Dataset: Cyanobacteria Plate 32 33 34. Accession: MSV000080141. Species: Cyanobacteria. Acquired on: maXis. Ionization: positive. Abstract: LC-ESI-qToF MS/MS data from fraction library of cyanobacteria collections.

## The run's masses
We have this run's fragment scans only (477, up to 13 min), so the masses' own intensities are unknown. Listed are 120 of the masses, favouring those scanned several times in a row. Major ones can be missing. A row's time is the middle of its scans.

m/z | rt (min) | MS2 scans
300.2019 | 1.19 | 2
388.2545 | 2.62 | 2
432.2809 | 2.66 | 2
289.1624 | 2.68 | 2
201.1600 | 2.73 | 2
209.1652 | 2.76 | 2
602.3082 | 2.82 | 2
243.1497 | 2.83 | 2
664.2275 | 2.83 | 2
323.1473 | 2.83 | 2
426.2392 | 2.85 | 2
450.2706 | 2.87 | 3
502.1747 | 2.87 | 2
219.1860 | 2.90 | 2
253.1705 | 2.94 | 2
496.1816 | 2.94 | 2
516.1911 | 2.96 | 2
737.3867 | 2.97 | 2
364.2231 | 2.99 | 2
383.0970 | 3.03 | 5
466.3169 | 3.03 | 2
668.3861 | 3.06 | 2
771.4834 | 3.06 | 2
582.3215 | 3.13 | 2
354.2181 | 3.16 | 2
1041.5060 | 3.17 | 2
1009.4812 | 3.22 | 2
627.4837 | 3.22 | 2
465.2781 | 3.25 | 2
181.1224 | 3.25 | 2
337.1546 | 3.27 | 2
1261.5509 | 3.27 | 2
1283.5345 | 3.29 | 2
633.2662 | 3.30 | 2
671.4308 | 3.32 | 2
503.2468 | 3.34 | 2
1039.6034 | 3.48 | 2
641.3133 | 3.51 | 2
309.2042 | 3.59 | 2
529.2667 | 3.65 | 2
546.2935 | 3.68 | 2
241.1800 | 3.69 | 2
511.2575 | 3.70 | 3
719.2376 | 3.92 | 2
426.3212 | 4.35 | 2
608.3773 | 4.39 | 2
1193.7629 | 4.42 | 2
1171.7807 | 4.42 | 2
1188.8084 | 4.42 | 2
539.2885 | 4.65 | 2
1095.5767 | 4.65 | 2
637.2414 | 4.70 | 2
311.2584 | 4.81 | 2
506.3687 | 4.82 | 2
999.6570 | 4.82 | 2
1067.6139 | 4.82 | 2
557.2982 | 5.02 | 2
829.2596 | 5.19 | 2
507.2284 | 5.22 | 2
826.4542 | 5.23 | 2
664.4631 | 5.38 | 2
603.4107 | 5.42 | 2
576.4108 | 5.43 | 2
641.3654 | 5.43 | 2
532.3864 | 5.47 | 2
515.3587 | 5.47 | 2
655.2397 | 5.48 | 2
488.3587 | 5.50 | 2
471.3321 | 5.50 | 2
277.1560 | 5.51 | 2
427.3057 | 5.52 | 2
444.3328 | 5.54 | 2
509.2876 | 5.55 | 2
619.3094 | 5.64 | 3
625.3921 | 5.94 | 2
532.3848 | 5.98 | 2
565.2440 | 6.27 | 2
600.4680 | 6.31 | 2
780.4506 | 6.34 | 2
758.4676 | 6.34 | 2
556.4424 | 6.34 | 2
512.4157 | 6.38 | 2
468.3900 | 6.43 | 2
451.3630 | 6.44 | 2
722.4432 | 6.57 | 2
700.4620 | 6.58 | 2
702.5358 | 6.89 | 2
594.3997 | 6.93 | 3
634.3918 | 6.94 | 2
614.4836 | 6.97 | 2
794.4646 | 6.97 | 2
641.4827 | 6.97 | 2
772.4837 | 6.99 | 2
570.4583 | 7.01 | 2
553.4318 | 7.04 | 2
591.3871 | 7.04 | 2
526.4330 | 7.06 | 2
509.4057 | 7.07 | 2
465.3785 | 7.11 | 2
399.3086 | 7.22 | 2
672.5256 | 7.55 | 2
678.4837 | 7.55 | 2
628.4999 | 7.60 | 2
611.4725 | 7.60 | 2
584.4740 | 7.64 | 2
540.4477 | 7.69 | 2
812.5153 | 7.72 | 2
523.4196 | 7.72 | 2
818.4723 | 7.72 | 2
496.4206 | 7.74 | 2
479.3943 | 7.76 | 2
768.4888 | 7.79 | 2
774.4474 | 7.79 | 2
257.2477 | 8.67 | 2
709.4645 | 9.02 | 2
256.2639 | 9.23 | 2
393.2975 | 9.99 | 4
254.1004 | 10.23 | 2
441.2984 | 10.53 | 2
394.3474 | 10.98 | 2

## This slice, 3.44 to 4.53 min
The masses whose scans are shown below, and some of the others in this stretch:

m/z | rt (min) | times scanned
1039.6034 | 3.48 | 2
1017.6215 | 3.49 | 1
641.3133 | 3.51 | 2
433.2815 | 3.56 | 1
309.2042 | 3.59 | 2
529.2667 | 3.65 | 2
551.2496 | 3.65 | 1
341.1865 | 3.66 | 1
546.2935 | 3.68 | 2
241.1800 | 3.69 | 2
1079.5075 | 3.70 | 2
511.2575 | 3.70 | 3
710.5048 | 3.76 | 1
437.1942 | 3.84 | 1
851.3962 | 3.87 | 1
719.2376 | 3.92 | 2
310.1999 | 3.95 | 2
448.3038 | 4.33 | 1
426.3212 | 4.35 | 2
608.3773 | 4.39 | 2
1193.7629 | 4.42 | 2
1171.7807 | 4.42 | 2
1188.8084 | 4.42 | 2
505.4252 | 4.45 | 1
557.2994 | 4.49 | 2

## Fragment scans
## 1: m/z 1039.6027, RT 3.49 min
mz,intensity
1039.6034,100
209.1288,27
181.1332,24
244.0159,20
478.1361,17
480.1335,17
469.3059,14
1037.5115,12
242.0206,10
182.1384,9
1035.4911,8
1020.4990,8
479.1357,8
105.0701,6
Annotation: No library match. Formula: undetermined. By mass alone: 105.0701 C8H9+.

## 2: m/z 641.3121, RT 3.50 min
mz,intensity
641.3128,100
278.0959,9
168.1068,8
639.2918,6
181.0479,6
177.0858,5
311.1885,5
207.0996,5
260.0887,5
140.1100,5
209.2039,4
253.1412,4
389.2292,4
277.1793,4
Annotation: Formula C33H37FN10O3 ([M+H]+), rings plus double bonds: 20. No structure assigned.

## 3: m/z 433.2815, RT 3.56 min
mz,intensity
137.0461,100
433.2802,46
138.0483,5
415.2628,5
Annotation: Ion formula probably C23H37N4O4+. (p = 0.61).
Assigned peaks: 137.0461 C5H5N4O+ | 433.2802 C23H37N4O4+ precursor

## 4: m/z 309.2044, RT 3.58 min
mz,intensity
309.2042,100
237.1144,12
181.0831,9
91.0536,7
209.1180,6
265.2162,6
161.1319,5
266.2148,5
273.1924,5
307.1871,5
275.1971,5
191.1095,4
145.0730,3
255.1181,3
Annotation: Ion formula probably C16H30NaO4+. This scan alone may not settle the call.

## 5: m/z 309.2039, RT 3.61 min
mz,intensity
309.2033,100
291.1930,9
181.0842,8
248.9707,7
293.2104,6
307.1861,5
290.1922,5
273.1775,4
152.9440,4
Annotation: Ion formula probably C16H30NaO4+.

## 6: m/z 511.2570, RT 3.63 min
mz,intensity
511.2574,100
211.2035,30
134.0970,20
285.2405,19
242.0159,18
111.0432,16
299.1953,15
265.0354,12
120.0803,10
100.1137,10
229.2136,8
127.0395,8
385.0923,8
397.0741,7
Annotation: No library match. Formula: undetermined. By mass alone: 134.0970 C9H12N+, 127.0395 C6H7O3+, 120.0803 C8H10N+. Possible markers: 120.0803 (phenylalanine immonium).

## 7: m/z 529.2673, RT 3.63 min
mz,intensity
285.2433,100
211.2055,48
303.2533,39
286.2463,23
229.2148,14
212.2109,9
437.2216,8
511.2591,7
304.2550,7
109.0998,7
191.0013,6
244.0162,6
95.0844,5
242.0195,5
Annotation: A weak lead: SQMG 14:0, C23H44O11S, [M+H]+. (p = 0.64).
Assigned peaks: 95.0844 C7H11+ | 191.0013 C6H7O5S+ | 211.2055 C14H27O+ | 229.2148 C14H29O2+ | 285.2433 C17H33O3+ | 303.2533 C17H35O4+ | 437.2216 C20H37O8S+ | 511.2591 C23H43O10S+

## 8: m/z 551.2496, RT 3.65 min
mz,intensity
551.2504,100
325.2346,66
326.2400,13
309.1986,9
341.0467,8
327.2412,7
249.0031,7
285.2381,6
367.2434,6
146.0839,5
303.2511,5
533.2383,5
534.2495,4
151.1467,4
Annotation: Elutes with scan 7, and together they fit one molecule, C23H44O11S, as [M+H]+ there and [M+Na]+ here. A weak lead: SQMG 14:0, C23H44O11S, [M+Na]+. This scan alone may not settle the call. (p = 0.65).
Assigned peaks: 303.2511 C17H35O4+ | 325.2346 C17H34NaO4+ | 367.2434 C19H36NaO5+ | 533.2383 C23H42NaO10S+ | 551.2504 C23H44NaO11S+ precursor

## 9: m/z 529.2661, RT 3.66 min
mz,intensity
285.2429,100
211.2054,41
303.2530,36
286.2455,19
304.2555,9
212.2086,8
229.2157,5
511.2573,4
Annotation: A weak lead: SQMG 14:0, C23H44O11S, [M+H]+. (p = 0.64).
Assigned peaks: 211.2054 C14H27O+ | 229.2157 C14H29O2+ | 285.2429 C17H33O3+ | 303.2530 C17H35O4+ | 511.2573 C23H43O10S+

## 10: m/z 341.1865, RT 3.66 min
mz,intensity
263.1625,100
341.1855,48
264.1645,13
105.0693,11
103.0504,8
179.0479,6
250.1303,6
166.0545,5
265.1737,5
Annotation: Ion C20H25N2O3+, likely [M+H]+ of C20H24N2O3; structure open. This scan alone may not settle the call. (p = 0.75).
Assigned peaks: 103.0504 C3H7N2O2+ | 105.0693 C8H9+ | 179.0479 C13H7O+ | 263.1625 C16H23O3+ | 341.1855 C20H25N2O3+ precursor

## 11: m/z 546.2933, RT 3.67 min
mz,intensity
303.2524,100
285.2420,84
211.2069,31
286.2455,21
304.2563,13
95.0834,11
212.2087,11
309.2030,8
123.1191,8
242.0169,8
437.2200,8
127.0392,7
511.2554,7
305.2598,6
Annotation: Appears at about the same time as scan 7, and the two masses fit one molecule, C23H44O11S, as [M+H]+ there and [M+NH4]+ here. A weak lead: SQMG 14:0, C23H44O11S, [M+NH4]+. (p = 0.57).
Assigned peaks: 127.0392 C6H7O3+ | 211.2069 C14H27O+ | 285.2420 C17H33O3+ | 303.2524 C17H35O4+ | 437.2200 C20H37O8S+ | 511.2554 C23H43O10S+

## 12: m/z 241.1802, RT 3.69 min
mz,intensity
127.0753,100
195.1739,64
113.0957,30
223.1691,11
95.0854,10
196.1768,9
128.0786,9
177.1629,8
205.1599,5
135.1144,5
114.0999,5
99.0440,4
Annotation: Ion formula probably C14H25O3+. (p = 0.84).
Assigned peaks: 95.0854 C7H11+ | 99.0440 C5H7O2+ | 113.0957 C7H13O+ | 127.0753 C7H11O2+ | 177.1629 C13H21+ | 195.1739 C13H23O+ | 205.1599 C14H21O+ | 223.1691 C14H23O2+

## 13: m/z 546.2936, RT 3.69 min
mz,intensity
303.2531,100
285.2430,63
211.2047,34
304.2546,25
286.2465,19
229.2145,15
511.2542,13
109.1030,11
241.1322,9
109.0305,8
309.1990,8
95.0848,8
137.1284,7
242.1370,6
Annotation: Appears at about the same time as scan 7, and the two masses fit one molecule, C23H44O11S, as [M+H]+ there and [M+NH4]+ here. A weak lead: SQMG 14:0, C23H44O11S, [M+NH4]+. (p = 0.56).
Assigned peaks: 95.0848 C7H11+ | 211.2047 C14H27O+ | 242.1370 C12H20NO4+ | 285.2430 C17H33O3+ | 303.2531 C17H35O4+ | 511.2542 C23H43O10S+

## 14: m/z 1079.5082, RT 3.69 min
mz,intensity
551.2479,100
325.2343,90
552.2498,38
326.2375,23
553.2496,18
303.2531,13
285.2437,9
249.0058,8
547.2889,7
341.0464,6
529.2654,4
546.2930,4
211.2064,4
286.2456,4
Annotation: Appears at about the same time as scan 7, and the two masses fit one molecule, C23H44O11S, as [M+H]+ there and [2M+Na]+ here. So this ion is probably C46H88NaO22S2+.

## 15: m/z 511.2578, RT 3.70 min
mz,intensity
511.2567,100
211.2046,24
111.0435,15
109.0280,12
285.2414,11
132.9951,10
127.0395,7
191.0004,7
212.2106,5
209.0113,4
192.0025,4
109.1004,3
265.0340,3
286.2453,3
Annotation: Appears at about the same time as scan 7, and the two masses fit one molecule, C23H44O11S, as [M+H]+ there and [M+H-H2O]+ here. That would make the ion C23H43O10S+.
Assigned peaks: 109.0280 C6H5O2+ | 109.1004 C8H13+ | 111.0435 C6H7O2+ | 127.0395 C6H7O3+ | 132.9951 C4H5O3S+ | 191.0004 C6H7O5S+ | 209.0113 C6H9O6S+ | 211.2046 C14H27O+ | 285.2414 C17H33O3+ | 511.2567 C23H43O10S+ precursor

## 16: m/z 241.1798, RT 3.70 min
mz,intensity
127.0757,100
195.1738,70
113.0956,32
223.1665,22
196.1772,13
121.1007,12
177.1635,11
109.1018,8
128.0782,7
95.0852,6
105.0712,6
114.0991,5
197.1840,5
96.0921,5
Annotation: Ion C14H25O3+, likely [M+H]+ of C14H24O3; structure open. (p = 0.76).
Assigned peaks: 95.0852 C7H11+ | 109.1018 C8H13+ | 113.0956 C7H13O+ | 121.1007 C9H13+ | 127.0757 C7H11O2+ | 177.1635 C13H21+ | 195.1738 C13H23O+

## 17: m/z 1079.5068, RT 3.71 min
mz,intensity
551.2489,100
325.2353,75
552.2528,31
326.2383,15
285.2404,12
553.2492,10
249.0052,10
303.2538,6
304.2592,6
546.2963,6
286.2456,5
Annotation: Comes out with scan 7, and the two masses fit one molecule, C23H44O11S, as [M+H]+ there and [2M+Na]+ here. The ion is then C46H88NaO22S2+.

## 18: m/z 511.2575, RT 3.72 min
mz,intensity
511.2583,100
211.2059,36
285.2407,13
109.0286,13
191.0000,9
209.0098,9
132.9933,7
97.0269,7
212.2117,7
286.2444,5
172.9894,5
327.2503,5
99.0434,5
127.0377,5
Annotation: Appears at about the same time as scan 7, and the two masses fit one molecule, C23H44O11S, as [M+H]+ there and [M+H-H2O]+ here. Going by this scan only: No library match. Formula: undetermined.

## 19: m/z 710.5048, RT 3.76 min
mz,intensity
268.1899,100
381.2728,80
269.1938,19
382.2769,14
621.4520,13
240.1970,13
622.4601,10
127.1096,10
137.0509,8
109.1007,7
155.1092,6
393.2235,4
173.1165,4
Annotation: Ion formula probably C37H68N5O8+. (p = 0.65).
Assigned peaks: 109.1007 C8H13+ | 173.1165 C9H17O3+ | 240.1970 C14H26NO2+ | 268.1899 C15H26NO3+ | 393.2235 C17H33N2O8+

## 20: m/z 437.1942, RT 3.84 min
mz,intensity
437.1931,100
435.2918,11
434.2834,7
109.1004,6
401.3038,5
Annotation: Ion formula probably C24H30NaO6+. This scan alone may not settle the call.

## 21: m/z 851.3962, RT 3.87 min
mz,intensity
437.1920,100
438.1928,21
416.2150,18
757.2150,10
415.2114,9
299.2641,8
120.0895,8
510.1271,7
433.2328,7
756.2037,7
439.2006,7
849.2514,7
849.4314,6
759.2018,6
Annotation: Ion formula probably C48H60NaO12+. This scan alone may not settle the call. (p = 0.72).
Assigned peaks: 433.2328 C26H34NaO4+ | 439.2006 C31H28NaO+

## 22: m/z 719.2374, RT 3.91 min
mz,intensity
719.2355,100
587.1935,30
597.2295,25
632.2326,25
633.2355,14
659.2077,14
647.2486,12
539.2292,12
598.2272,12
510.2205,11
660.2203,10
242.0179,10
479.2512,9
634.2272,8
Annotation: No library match. Formula: undetermined. Neutral losses: C3H2O3 to 633.2355, C5H8O4 to 587.1935.

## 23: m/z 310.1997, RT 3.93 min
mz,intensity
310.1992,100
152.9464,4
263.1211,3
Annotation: Ion formula probably C15H29NNaO4+. Another ion of the same compound would help confirm this.

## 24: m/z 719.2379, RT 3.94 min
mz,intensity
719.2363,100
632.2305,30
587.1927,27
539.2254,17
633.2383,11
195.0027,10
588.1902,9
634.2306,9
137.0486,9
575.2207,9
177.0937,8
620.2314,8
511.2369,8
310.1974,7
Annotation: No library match. Formula: undetermined. Neutral losses: C3H2O3 to 633.2383, C5H8O4 to 587.1927.

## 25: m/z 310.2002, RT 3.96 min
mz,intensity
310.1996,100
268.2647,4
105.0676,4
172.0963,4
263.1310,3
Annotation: Ion formula probably C15H29NNaO4+. Another ion of the same compound would help confirm this. (p = 0.76).
Assigned peaks: 172.0963 C8H14NO3+ | 310.1996 C15H29NNaO4+ precursor

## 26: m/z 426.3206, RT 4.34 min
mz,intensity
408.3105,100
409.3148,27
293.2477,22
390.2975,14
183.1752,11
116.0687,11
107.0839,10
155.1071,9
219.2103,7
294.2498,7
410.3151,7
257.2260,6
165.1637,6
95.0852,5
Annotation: Ion C24H44NO5+, likely [M+H]+ of C24H43NO5; structure open. (p = 0.91).
Assigned peaks: 95.0852 C7H11+ | 155.1071 C9H15O2+ | 165.1637 C12H21+ | 183.1752 C12H23O+ | 219.2103 C16H27+ | 293.2477 C19H33O2+ | 390.2975 C24H40NO3+ | 408.3105 C24H42NO4+

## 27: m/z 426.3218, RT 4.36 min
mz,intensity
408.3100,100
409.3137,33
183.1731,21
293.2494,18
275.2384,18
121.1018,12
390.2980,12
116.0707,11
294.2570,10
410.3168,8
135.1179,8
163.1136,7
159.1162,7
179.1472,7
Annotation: Ion C24H44NO5+, likely [M+H]+ of C24H43NO5; structure open. (p = 0.90).
Assigned peaks: 116.0707 C5H10NO2+ | 121.1018 C9H13+ | 159.1162 C12H15+ | 183.1731 C12H23O+ | 275.2384 C19H31O+ | 293.2494 C19H33O2+ | 390.2980 C24H40NO3+ | 408.3100 C24H42NO4+

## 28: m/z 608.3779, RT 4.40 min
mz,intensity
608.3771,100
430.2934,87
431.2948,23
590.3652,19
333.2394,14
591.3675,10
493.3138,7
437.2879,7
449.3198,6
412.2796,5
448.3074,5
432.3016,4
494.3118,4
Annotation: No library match. Formula: undetermined. Neutral losses: H2O to 590.3652.

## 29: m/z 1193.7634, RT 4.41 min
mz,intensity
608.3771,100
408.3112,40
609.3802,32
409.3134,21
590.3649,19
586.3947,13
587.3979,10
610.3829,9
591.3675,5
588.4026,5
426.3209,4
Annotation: Ion formula probably C62H110N2NaO18+. Some main peaks are unassigned, so the spectrum may be mixed.

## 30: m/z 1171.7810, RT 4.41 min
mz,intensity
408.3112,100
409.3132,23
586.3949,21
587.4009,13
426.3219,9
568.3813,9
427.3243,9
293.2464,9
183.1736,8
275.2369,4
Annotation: Ion formula probably C62H111N2O18+. (p = 0.77).
Assigned peaks: 183.1736 C12H23O+ | 275.2369 C19H31O+ | 293.2464 C19H33O2+ | 408.3112 C24H42NO4+ | 426.3219 C24H44NO5+

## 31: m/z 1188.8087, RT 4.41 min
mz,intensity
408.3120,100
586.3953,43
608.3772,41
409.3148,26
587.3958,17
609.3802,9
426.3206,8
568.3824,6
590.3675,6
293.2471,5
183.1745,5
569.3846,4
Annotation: Ion formula probably C62H114N3O18+. Another ion of the same compound would help confirm this.

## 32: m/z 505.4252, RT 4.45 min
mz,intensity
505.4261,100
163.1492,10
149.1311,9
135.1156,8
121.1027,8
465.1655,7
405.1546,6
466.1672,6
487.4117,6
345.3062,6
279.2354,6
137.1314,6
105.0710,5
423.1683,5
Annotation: Ion formula probably C32H57O4+. This scan alone may not settle the call.

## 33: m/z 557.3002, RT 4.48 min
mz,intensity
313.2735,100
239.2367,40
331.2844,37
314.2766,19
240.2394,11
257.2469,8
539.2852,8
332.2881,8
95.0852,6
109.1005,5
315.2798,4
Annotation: Ion C25H49O11S+, likely [M+H]+ of C25H48O11S; structure open. (p = 0.99). Likely class: Glycerolipids.
Assigned peaks: 95.0852 C7H11+ | 109.1005 C8H13+ | 239.2367 C16H31O+ | 257.2469 C16H33O2+ | 313.2735 C19H37O3+ | 331.2844 C19H39O4+ | 539.2852 C25H47O10S+

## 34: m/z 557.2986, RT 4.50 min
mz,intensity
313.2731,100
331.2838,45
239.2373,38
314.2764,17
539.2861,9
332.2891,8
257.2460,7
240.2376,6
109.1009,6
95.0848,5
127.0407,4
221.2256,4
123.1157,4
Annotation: Ion C25H49O11S+, likely [M+H]+ of C25H48O11S; structure open. (p = 0.99). Likely class: Glycerolipids.
Assigned peaks: 95.0848 C7H11+ | 109.1009 C8H13+ | 123.1157 C9H15+ | 221.2256 C16H29+ | 239.2373 C16H31O+ | 257.2460 C16H33O2+ | 313.2731 C19H37O3+ | 331.2838 C19H39O4+ | 539.2861 C25H47O10S+

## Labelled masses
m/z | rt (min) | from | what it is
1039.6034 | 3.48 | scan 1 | unassigned
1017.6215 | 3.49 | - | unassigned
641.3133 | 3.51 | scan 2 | probably C33H37FN10O3 [M+H]+
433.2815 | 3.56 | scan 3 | tentatively C23H37N4O4+
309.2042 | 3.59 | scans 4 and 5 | tentatively C16H30NaO4+
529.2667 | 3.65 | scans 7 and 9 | tentatively SQMG 14:0, C23H44O11S [M+H]+
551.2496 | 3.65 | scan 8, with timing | probably [M+Na]+ of the molecule that gives 529.2667 (tentatively SQMG 14:0)
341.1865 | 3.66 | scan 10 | probably C20H24N2O3 [M+H]+
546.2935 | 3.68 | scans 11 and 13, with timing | probably [M+NH4]+ of the molecule that gives 529.2667 (tentatively SQMG 14:0)
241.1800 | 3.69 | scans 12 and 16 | probably C14H24O3 [M+H]+
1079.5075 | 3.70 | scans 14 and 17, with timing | probably [2M+Na]+ of the molecule that gives 529.2667 (tentatively SQMG 14:0)
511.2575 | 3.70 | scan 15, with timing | probably [M+H-H2O]+ of the molecule that gives 529.2667 (tentatively SQMG 14:0)
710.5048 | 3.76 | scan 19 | tentatively C37H68N5O8+
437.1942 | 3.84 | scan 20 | tentatively C24H30NaO6+
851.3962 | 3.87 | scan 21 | tentatively C48H60NaO12+
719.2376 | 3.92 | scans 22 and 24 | unassigned
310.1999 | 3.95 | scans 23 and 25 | tentatively C15H29NNaO4+
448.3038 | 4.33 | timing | probably [M+Na]+ of the molecule that gives 426.3212 (C24H43NO5)
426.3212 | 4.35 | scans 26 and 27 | probably C24H43NO5 [M+H]+
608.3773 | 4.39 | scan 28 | unassigned
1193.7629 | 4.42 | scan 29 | tentatively C62H110N2NaO18+ (the spectrum may be mixed)
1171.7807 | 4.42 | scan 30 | tentatively C62H111N2O18+
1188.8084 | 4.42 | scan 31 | tentatively C62H114N3O18+
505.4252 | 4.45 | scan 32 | tentatively C32H57O4+
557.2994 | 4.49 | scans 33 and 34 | probably C25H48O11S [M+H]+

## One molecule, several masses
- At 3.65 min, 5 masses probably come from one molecule, tentatively SQMG 14:0 (C23H44O11S): 529.2667 [M+H]+, 551.2496 [M+Na]+, 546.2935 [M+NH4]+, 511.2575 [M+H-H2O]+ and 1079.5075 [2M+Na]+.
- At 4.35 min, 2 masses probably come from one molecule, C24H43NO5: 426.3212 [M+H]+ and 448.3038 [M+Na]+.